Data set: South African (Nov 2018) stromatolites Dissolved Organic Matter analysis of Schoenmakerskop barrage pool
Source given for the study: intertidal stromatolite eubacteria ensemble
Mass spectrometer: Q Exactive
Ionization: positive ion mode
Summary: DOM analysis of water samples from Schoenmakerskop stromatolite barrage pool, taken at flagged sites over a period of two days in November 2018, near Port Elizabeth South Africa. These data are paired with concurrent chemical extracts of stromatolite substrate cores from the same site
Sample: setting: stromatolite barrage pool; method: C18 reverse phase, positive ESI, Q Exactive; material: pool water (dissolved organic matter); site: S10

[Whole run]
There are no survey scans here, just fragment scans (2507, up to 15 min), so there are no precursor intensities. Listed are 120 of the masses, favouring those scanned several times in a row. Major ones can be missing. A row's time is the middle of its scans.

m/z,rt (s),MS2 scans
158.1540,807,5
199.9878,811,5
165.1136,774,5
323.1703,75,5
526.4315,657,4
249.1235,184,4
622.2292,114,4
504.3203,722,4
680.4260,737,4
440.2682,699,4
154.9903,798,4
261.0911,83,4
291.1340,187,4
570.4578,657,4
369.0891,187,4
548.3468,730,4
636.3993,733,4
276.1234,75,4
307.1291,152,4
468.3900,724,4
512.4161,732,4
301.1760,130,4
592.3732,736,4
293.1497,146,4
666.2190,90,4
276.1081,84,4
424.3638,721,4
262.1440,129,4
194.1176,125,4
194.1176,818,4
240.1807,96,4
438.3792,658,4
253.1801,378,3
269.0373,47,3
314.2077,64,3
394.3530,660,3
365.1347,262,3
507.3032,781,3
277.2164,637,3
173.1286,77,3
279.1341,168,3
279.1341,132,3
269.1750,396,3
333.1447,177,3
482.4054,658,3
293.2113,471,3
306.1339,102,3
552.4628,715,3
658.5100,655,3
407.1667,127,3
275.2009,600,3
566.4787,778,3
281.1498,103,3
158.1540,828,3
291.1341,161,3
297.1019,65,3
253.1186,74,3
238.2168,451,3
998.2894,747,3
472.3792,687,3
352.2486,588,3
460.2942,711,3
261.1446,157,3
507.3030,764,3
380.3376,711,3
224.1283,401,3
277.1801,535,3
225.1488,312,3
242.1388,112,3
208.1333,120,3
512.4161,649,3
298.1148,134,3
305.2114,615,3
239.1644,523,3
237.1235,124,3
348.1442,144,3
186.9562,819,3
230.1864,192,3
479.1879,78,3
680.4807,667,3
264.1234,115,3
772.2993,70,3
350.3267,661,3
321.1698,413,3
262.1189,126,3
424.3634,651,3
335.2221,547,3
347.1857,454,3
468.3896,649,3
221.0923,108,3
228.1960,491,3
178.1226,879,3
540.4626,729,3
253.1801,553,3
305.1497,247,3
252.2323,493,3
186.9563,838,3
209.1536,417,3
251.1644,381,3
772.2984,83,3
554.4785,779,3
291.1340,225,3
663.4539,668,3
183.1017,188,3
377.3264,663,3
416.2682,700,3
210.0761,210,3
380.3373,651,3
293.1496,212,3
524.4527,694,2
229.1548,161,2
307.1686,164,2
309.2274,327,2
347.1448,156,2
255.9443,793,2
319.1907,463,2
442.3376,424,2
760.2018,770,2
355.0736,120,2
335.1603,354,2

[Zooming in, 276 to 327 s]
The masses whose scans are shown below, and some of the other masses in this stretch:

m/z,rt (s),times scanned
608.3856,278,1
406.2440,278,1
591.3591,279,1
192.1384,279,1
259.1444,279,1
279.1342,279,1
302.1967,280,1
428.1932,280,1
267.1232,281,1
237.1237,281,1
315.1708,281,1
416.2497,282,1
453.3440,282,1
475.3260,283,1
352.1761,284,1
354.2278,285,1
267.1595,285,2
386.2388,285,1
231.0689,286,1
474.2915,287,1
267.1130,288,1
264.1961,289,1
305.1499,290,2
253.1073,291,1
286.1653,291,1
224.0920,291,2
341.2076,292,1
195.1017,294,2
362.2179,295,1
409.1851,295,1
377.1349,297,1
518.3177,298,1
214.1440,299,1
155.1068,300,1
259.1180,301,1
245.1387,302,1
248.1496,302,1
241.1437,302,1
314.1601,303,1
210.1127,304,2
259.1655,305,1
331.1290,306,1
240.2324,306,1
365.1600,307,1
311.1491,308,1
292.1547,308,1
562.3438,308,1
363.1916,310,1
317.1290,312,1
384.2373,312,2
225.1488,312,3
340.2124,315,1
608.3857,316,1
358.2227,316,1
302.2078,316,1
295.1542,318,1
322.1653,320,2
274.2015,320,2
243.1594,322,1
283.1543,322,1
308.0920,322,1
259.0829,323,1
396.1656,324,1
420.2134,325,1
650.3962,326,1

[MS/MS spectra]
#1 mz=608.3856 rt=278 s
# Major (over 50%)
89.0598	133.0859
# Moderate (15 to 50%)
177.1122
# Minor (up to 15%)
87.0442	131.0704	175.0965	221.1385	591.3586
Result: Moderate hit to HO-PEG13-OH, OCCOCCOCCOCCOCCOCCOCCOCCOCCOCCOCCOCCOCCO; C26H54O14 as [M+NH4]+. The formula is firmer than the structure.
Assigned peaks: 221.1385 = C10H21O5+; 177.1122 = C8H17O4+; 133.0859 = C6H13O3+; 89.0598 = C4H9O2+; 87.0442 = C4H7O2+

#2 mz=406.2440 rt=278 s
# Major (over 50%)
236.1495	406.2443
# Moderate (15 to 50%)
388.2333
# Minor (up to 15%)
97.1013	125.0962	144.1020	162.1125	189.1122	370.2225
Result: Likely formula C19H35NO8 ([M+H]+, ion C19H36NO8+). (p = 0.98).
Assigned peaks: 406.2443 = precursor; 388.2333 = C19H34NO7+ loss of H2O; 236.1495 = C10H22NO5+; 144.1020 = C7H14NO2+; 125.0962 = C8H13O+

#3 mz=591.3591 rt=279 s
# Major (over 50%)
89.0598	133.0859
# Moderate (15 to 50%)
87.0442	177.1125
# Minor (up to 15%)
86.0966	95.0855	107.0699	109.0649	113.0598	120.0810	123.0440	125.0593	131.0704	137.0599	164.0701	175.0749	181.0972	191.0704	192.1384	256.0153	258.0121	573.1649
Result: Appears at about the same time as scan 1, and together they fit one molecule, C26H54O14, as [M+NH4]+ there and [M+H]+ here. Best structure, with high confidence: HO-PEG13-OH, OCCOCCOCCOCCOCCOCCOCCOCCOCCOCCOCCOCCOCCO (C26H54O14, [M+H]+). (p = 0.91).
Candidates for C26H54O14 [M+H]+, with the chance of each: HO-PEG13-OH, OCCOCCOCCOCCOCCOCCOCCOCCOCCOCCOCCOCCOCCO: 0.91; other: 0.09
Assigned peaks: 177.1125 = C8H17O4+ from *CCOCCOCCOCCO; 133.0859 = C6H13O3+ from *CCOCCOCCO; 109.0649 = C7H9O+; 89.0598 = C4H9O2+ from *CCOCCO; 87.0442 = C4H7O2+

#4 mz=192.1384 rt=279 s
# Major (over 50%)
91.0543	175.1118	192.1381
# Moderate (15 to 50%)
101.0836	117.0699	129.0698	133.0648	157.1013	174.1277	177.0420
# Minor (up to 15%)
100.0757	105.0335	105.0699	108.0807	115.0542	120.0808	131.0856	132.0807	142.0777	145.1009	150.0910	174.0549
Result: Likely formula C12H17NO ([M+H]+, ion C12H18NO+). (p = 0.82).
Assigned peaks: 192.1381 = precursor; 175.1118 = C12H15O+ loss of NH3; 174.1277 = C12H16N+ loss of H2O; 157.1013 = C12H13+ loss of H2O + NH3; 150.0910 = C9H12NO+ loss of C3H6; 145.1009 = C11H13+ loss of CH5NO; 133.0648 = C9H9O+ loss of C3H9N; 132.0807 = C9H10N+ loss of C3H8O; 131.0856 = C10H11+ loss of C2H7NO; 129.0698 = C10H9+; 120.0808 = C8H10N+ loss of C4H8O; 117.0699 = C9H9+ loss of C3H9NO; 115.0542 = C9H7+; 108.0807 = C7H10N+ loss of C5H8O; 105.0699 = C8H9+ loss of C4H9NO; 105.0335 = C7H5O+ loss of C5H13N; 100.0757 = C5H10NO+ loss of C7H8; 91.0543 = C7H7+

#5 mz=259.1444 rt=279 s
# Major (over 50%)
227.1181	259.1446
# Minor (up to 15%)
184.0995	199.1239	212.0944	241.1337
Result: Likely formula C15H18N2O2 ([M+H]+, ion C15H19N2O2+). (p = 0.85).
Assigned peaks: 259.1446 = precursor; 227.1181 = C14H15N2O+ loss of CH4O

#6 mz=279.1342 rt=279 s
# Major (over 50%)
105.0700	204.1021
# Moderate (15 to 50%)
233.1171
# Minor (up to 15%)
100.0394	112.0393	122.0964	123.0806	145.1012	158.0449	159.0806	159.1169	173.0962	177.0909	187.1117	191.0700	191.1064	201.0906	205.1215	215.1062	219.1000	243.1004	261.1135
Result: Likely formula C14H18N2O4 ([M+H]+, ion C14H19N2O4+). (p = 0.98).
Candidates for C14H18N2O4 [M+H]+, with the chance of each: 2-[[4-oxo-4-(2-phenylethylamino)butanoyl]amino]acetic acid, O=C(O)CNC(=O)CCC(=O)NCCc1ccccc1 (in silico): 0.21; other: 0.79
Assigned peaks: 204.1021 = C12H14NO2+ loss of C2H5NO2; 201.0906 = C13H13O2+ loss of CH6N2O2; 191.1064 = C12H15O2+ loss of C2H4N2O2; 191.0700 = C11H11O3+ loss of C3H8N2O; 177.0909 = C11H13O2+; 173.0962 = C12H13O+; 159.0806 = C11H11O+; 158.0449 = C6H8NO4+; 145.1012 = C11H13+; 123.0806 = C8H11O+; 122.0964 = C8H12N+; 112.0393 = C5H6NO2+; 105.0700 = C8H9+

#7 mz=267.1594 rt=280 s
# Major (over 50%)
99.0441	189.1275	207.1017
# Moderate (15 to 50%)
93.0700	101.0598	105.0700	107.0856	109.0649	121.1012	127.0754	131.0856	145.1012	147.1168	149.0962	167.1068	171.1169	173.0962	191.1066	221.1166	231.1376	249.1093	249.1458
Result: Composition C15H23O4+; not identified further. (p = 1.00).
Assigned peaks: 231.1376 = C15H19O2+ loss of 2 H2O; 221.1166 = C13H17O3+ loss of C2H6O; 207.1017 = C12H15O3+ loss of C3H8O; 191.1066 = C12H15O2+ loss of C3H8O2; 189.1275 = C13H17O+ loss of C2H6O3; 173.0962 = C12H13O+; 171.1169 = C13H15+; 167.1068 = C10H15O2+; 149.0962 = C10H13O+; 147.1168 = C11H15+; 145.1012 = C11H13+; 131.0856 = C10H11+; 127.0754 = C7H11O2+; 109.0649 = C7H9O+; 107.0856 = C8H11+; 105.0700 = C8H9+; 101.0598 = C5H9O2+; 99.0441 = C5H7O2+; 93.0700 = C7H9+

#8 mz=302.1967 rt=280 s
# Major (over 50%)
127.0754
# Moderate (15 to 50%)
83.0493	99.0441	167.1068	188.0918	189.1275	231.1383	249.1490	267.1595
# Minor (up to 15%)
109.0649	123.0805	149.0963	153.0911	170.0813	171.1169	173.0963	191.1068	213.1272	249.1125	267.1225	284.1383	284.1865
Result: Composition C15H28NO5+; not identified further. (p = 0.99).
Assigned peaks: 284.1865 = C15H26NO4+ loss of H2O; 267.1595 = C15H23O4+ loss of H2O + NH3; 249.1490 = C15H21O3+ loss of 2 H2O + NH3; 231.1383 = C15H19O2+; 213.1272 = C15H17O+; 191.1068 = C12H15O2+; 189.1275 = C13H17O+; 188.0918 = C8H14NO4+; 173.0963 = C12H13O+; 171.1169 = C13H15+; 170.0813 = C8H12NO3+; 167.1068 = C10H15O2+; 153.0911 = C9H13O2+; 149.0963 = C10H13O+; 127.0754 = C7H11O2+; 123.0805 = C8H11O+; 109.0649 = C7H9O+; 99.0441 = C5H7O2+; 83.0493 = C5H7O+

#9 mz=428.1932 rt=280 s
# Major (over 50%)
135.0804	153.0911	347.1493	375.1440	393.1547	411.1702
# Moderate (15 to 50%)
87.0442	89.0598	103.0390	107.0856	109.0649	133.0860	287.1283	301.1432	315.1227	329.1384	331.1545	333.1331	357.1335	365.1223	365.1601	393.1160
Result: Likely formula C20H26O9 ([M+NH4]+, ion C20H30NO9+). (p = 0.99).
Assigned peaks: 393.1547 = C20H25O8+ loss of H2O + NH3; 375.1440 = C20H23O7+ loss of 2 H2O + NH3; 365.1601 = C19H25O7+ loss of CH5NO2; 365.1223 = C18H21O8+; 357.1335 = C20H21O6+; 347.1493 = C19H23O6+; 333.1331 = C18H21O6+; 331.1545 = C19H23O5+; 329.1384 = C19H21O5+; 315.1227 = C18H19O5+; 301.1432 = C18H21O4+; 287.1283 = C17H19O4+; 153.0911 = C9H13O2+; 135.0804 = C9H11O+; 133.0860 = C6H13O3+; 109.0649 = C7H9O+; 107.0856 = C8H11+; 103.0390 = C4H7O3+; 89.0598 = C4H9O2+; 87.0442 = C4H7O2+

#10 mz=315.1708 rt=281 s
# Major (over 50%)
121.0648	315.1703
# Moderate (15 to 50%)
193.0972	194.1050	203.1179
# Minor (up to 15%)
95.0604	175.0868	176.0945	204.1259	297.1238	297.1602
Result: Likely formula C18H22N2O3 ([M+H]+, ion C18H23N2O3+). (p = 0.77).
Assigned peaks: 315.1703 = precursor; 204.1259 = C12H16N2O+•; 203.1179 = C12H15N2O+; 194.1050 = C10H14N2O2+•; 193.0972 = C10H13N2O2+; 175.0868 = C10H11N2O+; 121.0648 = C8H9O+

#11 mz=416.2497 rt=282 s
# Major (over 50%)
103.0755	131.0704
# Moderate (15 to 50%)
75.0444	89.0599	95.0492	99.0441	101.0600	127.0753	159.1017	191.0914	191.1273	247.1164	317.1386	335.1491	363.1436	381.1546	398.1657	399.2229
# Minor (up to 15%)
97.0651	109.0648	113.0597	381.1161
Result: Likely formula C17H34O10 ([M+NH4]+, ion C17H38NO10+). (p = 0.92).
Assigned peaks: 399.2229 = C17H35O10+ loss of NH3; 191.1273 = C9H19O4+; 191.0914 = C8H15O5+; 159.1017 = C8H15O3+; 131.0704 = C6H11O3+; 127.0753 = C7H11O2+; 113.0597 = C6H9O2+; 109.0648 = C7H9O+; 103.0755 = C5H11O2+; 101.0600 = C5H9O2+; 99.0441 = C5H7O2+; 97.0651 = C6H9O+; 95.0492 = C6H7O+; 89.0599 = C4H9O2+; 75.0444 = C3H7O2+

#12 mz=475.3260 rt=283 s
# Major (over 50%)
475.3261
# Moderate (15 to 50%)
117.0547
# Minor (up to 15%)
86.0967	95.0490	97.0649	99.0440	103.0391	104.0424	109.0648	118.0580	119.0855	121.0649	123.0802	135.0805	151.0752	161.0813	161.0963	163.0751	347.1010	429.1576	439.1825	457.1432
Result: Tentatively O=C1CCCCC(=O)NCCCCCCNC(=O)CCCCC(=O)NCCCCCCN1 (C24H44N4O4, [M+Na]+). Another ion of the same compound would help confirm this. (p = 0.59).
Assigned peaks: 475.3261 = precursor; 163.0751 = C10H11O2+; 161.0963 = C11H13O+; 151.0752 = C9H11O2+; 135.0805 = C9H11O+; 123.0802 = C8H11O+; 121.0649 = C8H9O+; 119.0855 = C9H11+; 117.0547 = C5H9O3+; 109.0648 = C7H9O+; 103.0391 = C4H7O3+; 99.0440 = C5H7O2+; 97.0649 = C6H9O+; 95.0490 = C6H7O+; 86.0967 = C5H12N+

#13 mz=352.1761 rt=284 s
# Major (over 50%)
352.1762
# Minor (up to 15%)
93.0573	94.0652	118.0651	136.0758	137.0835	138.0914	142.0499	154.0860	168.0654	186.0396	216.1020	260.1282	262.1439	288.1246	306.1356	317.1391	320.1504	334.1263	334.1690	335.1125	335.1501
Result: Likely formula C18H25NO6 ([M+H]+, ion C18H26NO6+). (p = 0.71).
Candidates for C18H25NO6 [M+H]+, with the chance of each: Anacrotine, CC=C1CC(C)C(C)(O)C(=O)OCC2=CCN3CC(O)C(OC1=O)C23: 0.18; Madurensine, CC=C1CC(C)C(C)(O)C(=O)OCC2=CCN3CC(OC1=O)C(O)C23: 0.05; Senecionine N-oxide, CC=C1CC(C)C(C)(O)C(=O)OCC2=CC[N+]3([O-])CCC(OC1=O)C23: 0.04; other: 0.73
Assigned peaks: 352.1762 = precursor; 335.1501 = C18H23O6+ loss of NH3; 317.1391 = C18H21O5+ loss of H2O + NH3; 262.1439 = C15H20NO3+ loss of C3H6O3; 260.1282 = C15H18NO3+ loss of C3H8O3; 216.1020 = C13H14NO2+; 186.0396 = C7H8NO5+; 168.0654 = C8H10NO3+; 154.0860 = C8H12NO2+; 142.0499 = C6H8NO3+; 138.0914 = C8H12NO+; 137.0835 = C8H11NO+•; 136.0758 = C8H10NO+; 118.0651 = C8H8N+; 94.0652 = C6H8N+; 93.0573 = C6H7N+•

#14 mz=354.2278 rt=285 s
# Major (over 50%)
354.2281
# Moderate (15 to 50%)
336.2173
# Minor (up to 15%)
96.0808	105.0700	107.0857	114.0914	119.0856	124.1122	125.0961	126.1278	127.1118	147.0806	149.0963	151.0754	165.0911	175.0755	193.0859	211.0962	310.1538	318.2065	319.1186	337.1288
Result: Likely formula C19H31NO5 ([M+H]+, ion C19H32NO5+). (p = 0.96).
Assigned peaks: 354.2281 = precursor; 336.2173 = C19H30NO4+ loss of H2O; 318.2065 = C19H28NO3+ loss of 2 H2O; 193.0859 = C11H13O3+; 175.0755 = C11H11O2+; 165.0911 = C10H13O2+; 149.0963 = C10H13O+; 147.0806 = C10H11O+; 127.1118 = C8H15O+; 126.1278 = C8H16N+; 125.0961 = C8H13O+; 124.1122 = C8H14N+; 114.0914 = C6H12NO+; 96.0808 = C6H10N+

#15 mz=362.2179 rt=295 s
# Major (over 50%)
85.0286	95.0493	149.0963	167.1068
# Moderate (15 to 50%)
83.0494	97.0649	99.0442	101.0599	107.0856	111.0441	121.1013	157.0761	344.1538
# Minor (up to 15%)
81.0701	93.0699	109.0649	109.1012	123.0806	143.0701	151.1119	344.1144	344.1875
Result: Tentative composition C17H32NO7+. (p = 0.56).
Assigned peaks: 167.1068 = C10H15O2+; 151.1119 = C10H15O+; 149.0963 = C10H13O+; 143.0701 = C7H11O3+; 123.0806 = C8H11O+; 111.0441 = C6H7O2+; 109.1012 = C8H13+; 109.0649 = C7H9O+; 107.0856 = C8H11+; 101.0599 = C5H9O2+; 99.0442 = C5H7O2+; 97.0649 = C6H9O+; 95.0493 = C6H7O+; 93.0699 = C7H9+; 85.0286 = C4H5O2+; 83.0494 = C5H7O+; 81.0701 = C6H9+

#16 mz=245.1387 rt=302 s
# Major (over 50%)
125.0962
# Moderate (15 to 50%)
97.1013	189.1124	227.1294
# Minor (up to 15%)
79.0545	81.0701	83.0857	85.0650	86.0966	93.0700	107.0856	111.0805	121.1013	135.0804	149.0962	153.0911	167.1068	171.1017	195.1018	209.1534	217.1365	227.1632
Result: Level 4: C12H20O5 | [M+H]+.
Assigned peaks: 195.1018 = C11H15O3+; 189.1124 = C9H17O4+ loss of C3H4O; 171.1017 = C9H15O3+ loss of C3H6O2; 167.1068 = C10H15O2+ loss of C2H6O3; 153.0911 = C9H13O2+ loss of C3H8O3; 149.0962 = C10H13O+; 135.0804 = C9H11O+; 125.0962 = C8H13O+; 111.0805 = C7H11O+; 107.0856 = C8H11+; 97.1013 = C7H13+; 93.0700 = C7H9+; 85.0650 = C5H9O+; 83.0857 = C6H11+; 81.0701 = C6H9+; 79.0545 = C6H7+

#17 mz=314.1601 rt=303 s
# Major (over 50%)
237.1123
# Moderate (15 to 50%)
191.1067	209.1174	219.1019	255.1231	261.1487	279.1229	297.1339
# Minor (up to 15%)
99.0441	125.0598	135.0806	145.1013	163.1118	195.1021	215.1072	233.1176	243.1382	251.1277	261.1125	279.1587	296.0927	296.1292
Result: Likely formula C15H20O6 ([M+NH4]+, ion C15H24NO6+). (p = 1.00).
Assigned peaks: 297.1339 = C15H21O6+ loss of NH3; 279.1229 = C15H19O5+ loss of H2O + NH3; 261.1125 = C15H17O4+ loss of 2 H2O + NH3; 255.1231 = C13H19O5+ loss of C2H5NO; 251.1277 = C14H19O4+ loss of CH5NO2; 237.1123 = C13H17O4+ loss of C2H7NO2; 233.1176 = C14H17O3+; 219.1019 = C13H15O3+; 215.1072 = C14H15O2+; 209.1174 = C12H17O3+; 195.1021 = C11H15O3+; 191.1067 = C12H15O2+; 163.1118 = C11H15O+; 145.1013 = C11H13+; 135.0806 = C9H11O+; 125.0598 = C7H9O2+; 99.0441 = C5H7O2+

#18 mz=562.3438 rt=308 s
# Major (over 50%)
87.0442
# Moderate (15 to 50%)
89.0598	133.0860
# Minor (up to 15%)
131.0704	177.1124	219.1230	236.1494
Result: Likely formula C24H48O13 ([M+NH4]+, ion C24H52NO13+). (p = 1.00).
Candidates for C24H48O13 [M+NH4]+, with the chance of each: CC(=O)OCCOCCOCCOCCOCCOCCOCCOCCOCCOCCOCCO (in silico): 0.22; other: 0.78
Assigned peaks: 236.1494 = C10H22NO5+; 177.1124 = C8H17O4+; 133.0860 = C6H13O3+; 131.0704 = C6H11O3+; 89.0598 = C4H9O2+; 87.0442 = C4H7O2+

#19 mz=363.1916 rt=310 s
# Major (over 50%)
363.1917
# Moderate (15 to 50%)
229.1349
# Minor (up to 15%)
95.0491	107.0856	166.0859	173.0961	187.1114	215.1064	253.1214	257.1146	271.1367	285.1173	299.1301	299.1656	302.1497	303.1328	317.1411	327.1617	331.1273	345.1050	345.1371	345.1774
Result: Fragments with one fitting formula: 107.0856 C8H11+, 95.0491 C6H7O+. Formula: undetermined. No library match.

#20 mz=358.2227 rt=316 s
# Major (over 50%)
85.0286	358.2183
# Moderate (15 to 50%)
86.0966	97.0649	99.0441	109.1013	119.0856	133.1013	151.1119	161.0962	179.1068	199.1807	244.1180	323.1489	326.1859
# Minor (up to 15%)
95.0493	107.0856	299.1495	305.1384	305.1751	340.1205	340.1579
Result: Lipid: CAR 11:2;O2 (C18H31NO6, [M+H]+).
Assigned peaks: 358.2183 = precursor; 305.1751 = C18H25O4+ loss of 2 H2O + NH3; 299.1495 = C15H23O6+ loss of C3H9N; 244.1180 = C11H18NO5+; 179.1068 = C11H15O2+; 161.0962 = C11H13O+; 151.1119 = C10H15O+; 133.1013 = C10H13+; 119.0856 = C9H11+; 109.1013 = C8H13+; 107.0856 = C8H11+; 99.0441 = C5H7O2+; 97.0649 = C6H9O+; 95.0493 = C6H7O+; 86.0966 = C5H12N+; 85.0286 = C4H5O2+

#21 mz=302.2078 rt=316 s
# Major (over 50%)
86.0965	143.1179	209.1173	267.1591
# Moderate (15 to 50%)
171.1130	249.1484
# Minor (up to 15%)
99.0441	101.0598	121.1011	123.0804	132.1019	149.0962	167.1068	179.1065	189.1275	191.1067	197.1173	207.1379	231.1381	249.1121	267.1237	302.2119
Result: Likely formula C14H27N3O4 ([M+H]+, ion C14H28N3O4+). (p = 0.94).
Assigned peaks: 209.1173 = C12H17O3+; 207.1379 = C13H19O2+; 197.1173 = C11H17O3+; 191.1067 = C12H15O2+; 189.1275 = C13H17O+; 179.1065 = C11H15O2+; 171.1130 = C8H15N2O2+; 167.1068 = C10H15O2+; 149.0962 = C10H13O+; 143.1179 = C7H15N2O+; 132.1019 = C6H14NO2+; 123.0804 = C8H11O+; 101.0598 = C5H9O2+; 99.0441 = C5H7O2+; 86.0965 = C5H12N+

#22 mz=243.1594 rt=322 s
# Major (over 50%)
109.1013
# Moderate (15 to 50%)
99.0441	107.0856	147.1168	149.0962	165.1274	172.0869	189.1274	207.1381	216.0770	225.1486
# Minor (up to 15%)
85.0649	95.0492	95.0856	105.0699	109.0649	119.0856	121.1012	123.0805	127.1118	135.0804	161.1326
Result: Likely formula C13H22O4 ([M+H]+, ion C13H23O4+). (p = 0.95).
Assigned peaks: 225.1486 = C13H21O3+ loss of H2O; 207.1381 = C13H19O2+ loss of 2 H2O; 189.1274 = C13H17O+ loss of 3 H2O; 165.1274 = C11H17O+ loss of C2H6O3; 161.1326 = C12H17+; 149.0962 = C10H13O+; 147.1168 = C11H15+; 127.1118 = C8H15O+; 123.0805 = C8H11O+; 119.0856 = C9H11+; 109.1013 = C8H13+; 109.0649 = C7H9O+; 107.0856 = C8H11+; 105.0699 = C8H9+; 99.0441 = C5H7O2+; 95.0856 = C7H11+; 95.0492 = C6H7O+; 85.0649 = C5H9O+

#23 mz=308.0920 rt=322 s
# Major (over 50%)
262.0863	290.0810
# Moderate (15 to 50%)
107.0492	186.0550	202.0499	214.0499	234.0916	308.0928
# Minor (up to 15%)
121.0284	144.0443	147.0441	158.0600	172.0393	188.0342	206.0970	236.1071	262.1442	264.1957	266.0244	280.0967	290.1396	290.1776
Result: Likely formula C18H13NO4 ([M+H]+, ion C18H14NO4+). (p = 0.77).
Assigned peaks: 308.0928 = precursor; 290.0810 = C18H12NO3+ loss of H2O; 280.0967 = C17H14NO3+ loss of CO; 262.0863 = C17H12NO2+ loss of CH2O2; 236.1071 = C16H14NO+ loss of C2O3; 234.0916 = C16H12NO+ loss of C2H2O3; 214.0499 = C12H8NO3+ loss of C6H6O; 206.0970 = C15H12N+; 202.0499 = C11H8NO3+; 188.0342 = C10H6NO3+; 186.0550 = C11H8NO2+; 158.0600 = C10H8NO+; 121.0284 = C7H5O2+; 107.0492 = C7H7O+

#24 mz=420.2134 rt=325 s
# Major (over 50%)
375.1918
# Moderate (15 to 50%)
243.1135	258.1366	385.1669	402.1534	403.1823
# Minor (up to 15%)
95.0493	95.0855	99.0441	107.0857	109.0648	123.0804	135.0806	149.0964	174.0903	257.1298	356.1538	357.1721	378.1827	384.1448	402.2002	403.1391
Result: Losses from the precursor: CH3NO to 375.1918. Fragments with one fitting formula: 149.0964 C10H13O+, 135.0806 C9H11O+, 123.0804 C8H11O+, 109.0648 C7H9O+, 107.0857 C8H11+, 99.0441 C5H7O2+, 95.0855 C7H11+, 95.0493 C6H7O+. Candidate ion formulas, none certain: C21H30N3O6+ 0.47. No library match.

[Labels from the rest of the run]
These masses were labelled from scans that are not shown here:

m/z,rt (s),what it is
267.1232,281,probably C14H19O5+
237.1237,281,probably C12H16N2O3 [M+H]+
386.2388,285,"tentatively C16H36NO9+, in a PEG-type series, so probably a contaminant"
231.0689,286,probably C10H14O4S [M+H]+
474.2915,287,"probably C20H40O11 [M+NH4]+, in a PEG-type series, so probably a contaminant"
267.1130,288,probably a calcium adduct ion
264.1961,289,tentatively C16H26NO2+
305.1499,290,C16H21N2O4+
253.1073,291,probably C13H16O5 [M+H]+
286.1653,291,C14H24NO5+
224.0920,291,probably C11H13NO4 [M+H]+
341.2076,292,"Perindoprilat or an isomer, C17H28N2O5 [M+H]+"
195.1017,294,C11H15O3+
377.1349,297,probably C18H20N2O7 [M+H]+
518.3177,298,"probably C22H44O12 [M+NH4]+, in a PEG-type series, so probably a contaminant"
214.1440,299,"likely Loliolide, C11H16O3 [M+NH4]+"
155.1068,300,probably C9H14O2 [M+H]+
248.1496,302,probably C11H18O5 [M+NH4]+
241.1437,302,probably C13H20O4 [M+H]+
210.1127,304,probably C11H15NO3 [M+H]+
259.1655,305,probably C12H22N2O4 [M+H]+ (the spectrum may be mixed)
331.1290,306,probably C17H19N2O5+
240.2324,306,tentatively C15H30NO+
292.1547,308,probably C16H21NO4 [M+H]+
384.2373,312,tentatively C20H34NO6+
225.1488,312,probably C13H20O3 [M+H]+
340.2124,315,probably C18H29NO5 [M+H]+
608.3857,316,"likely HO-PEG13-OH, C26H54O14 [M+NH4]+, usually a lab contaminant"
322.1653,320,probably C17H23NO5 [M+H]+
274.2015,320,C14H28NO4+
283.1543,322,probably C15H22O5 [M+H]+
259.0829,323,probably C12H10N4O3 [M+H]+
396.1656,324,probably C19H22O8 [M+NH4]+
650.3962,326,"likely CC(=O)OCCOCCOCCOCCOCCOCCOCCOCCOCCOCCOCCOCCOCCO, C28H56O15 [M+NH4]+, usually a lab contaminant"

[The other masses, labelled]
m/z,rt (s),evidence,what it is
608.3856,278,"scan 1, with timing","probably [M+NH4]+ of the molecule that gives 591.3591 (HO-PEG13-OH), usually a lab contaminant"
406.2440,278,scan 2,probably C19H35NO8 [M+H]+
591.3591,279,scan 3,"HO-PEG13-OH, C26H54O14 [M+H]+, usually a lab contaminant"
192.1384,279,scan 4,probably C12H17NO [M+H]+
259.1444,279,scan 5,probably C15H18N2O2 [M+H]+
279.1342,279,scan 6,probably C14H18N2O4 [M+H]+
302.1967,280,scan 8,C15H28NO5+
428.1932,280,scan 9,probably C20H26O9 [M+NH4]+
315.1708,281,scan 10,probably C18H22N2O3 [M+H]+
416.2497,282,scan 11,probably C17H34O10 [M+NH4]+
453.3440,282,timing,"probably [M+H]+ of the molecule that gives 475.3260 (tentatively O=C1CCCCC(=O)NCCCCCCNC(=O)CCCCC(=O)NCCCCCCN1), usually a lab contaminant"
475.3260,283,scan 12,"tentatively O=C1CCCCC(=O)NCCCCCCNC(=O)CCCCC(=O)NCCCCCCN1, C24H44N4O4 [M+Na]+, usually a lab contaminant"
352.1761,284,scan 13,probably C18H25NO6 [M+H]+
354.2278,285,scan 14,probably C19H31NO5 [M+H]+
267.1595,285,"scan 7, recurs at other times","C15H23O4+ (perhaps background, or a peak's tail)"
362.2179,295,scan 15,tentatively C17H32NO7+
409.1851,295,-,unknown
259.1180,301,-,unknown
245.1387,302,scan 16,probably C12H20O5 [M+H]+
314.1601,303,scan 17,probably C15H20O6 [M+NH4]+
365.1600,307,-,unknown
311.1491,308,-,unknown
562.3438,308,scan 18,"probably C24H48O13 [M+NH4]+, in a PEG-type series, so probably a contaminant"
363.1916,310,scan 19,unknown
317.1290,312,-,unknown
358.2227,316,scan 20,"CAR 11:2;O2, C18H31NO6 [M+H]+"
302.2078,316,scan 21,probably C14H27N3O4 [M+H]+
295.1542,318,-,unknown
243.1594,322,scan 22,probably C13H22O4 [M+H]+
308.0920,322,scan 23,probably C18H13NO4 [M+H]+
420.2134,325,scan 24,unknown

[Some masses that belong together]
- At 279 s, 2 masses probably come from one molecule, HO-PEG13-OH (C26H54O14), usually a lab contaminant: 591.3591 [M+H]+ and 608.3856 [M+NH4]+.
- At 283 s, 2 masses probably come from one molecule, tentatively O=C1CCCCC(=O)NCCCCCCNC(=O)CCCCC(=O)NCCCCCCN1 (C24H44N4O4), usually a lab contaminant: 475.3260 [M+Na]+ and 453.3440 [M+H]+.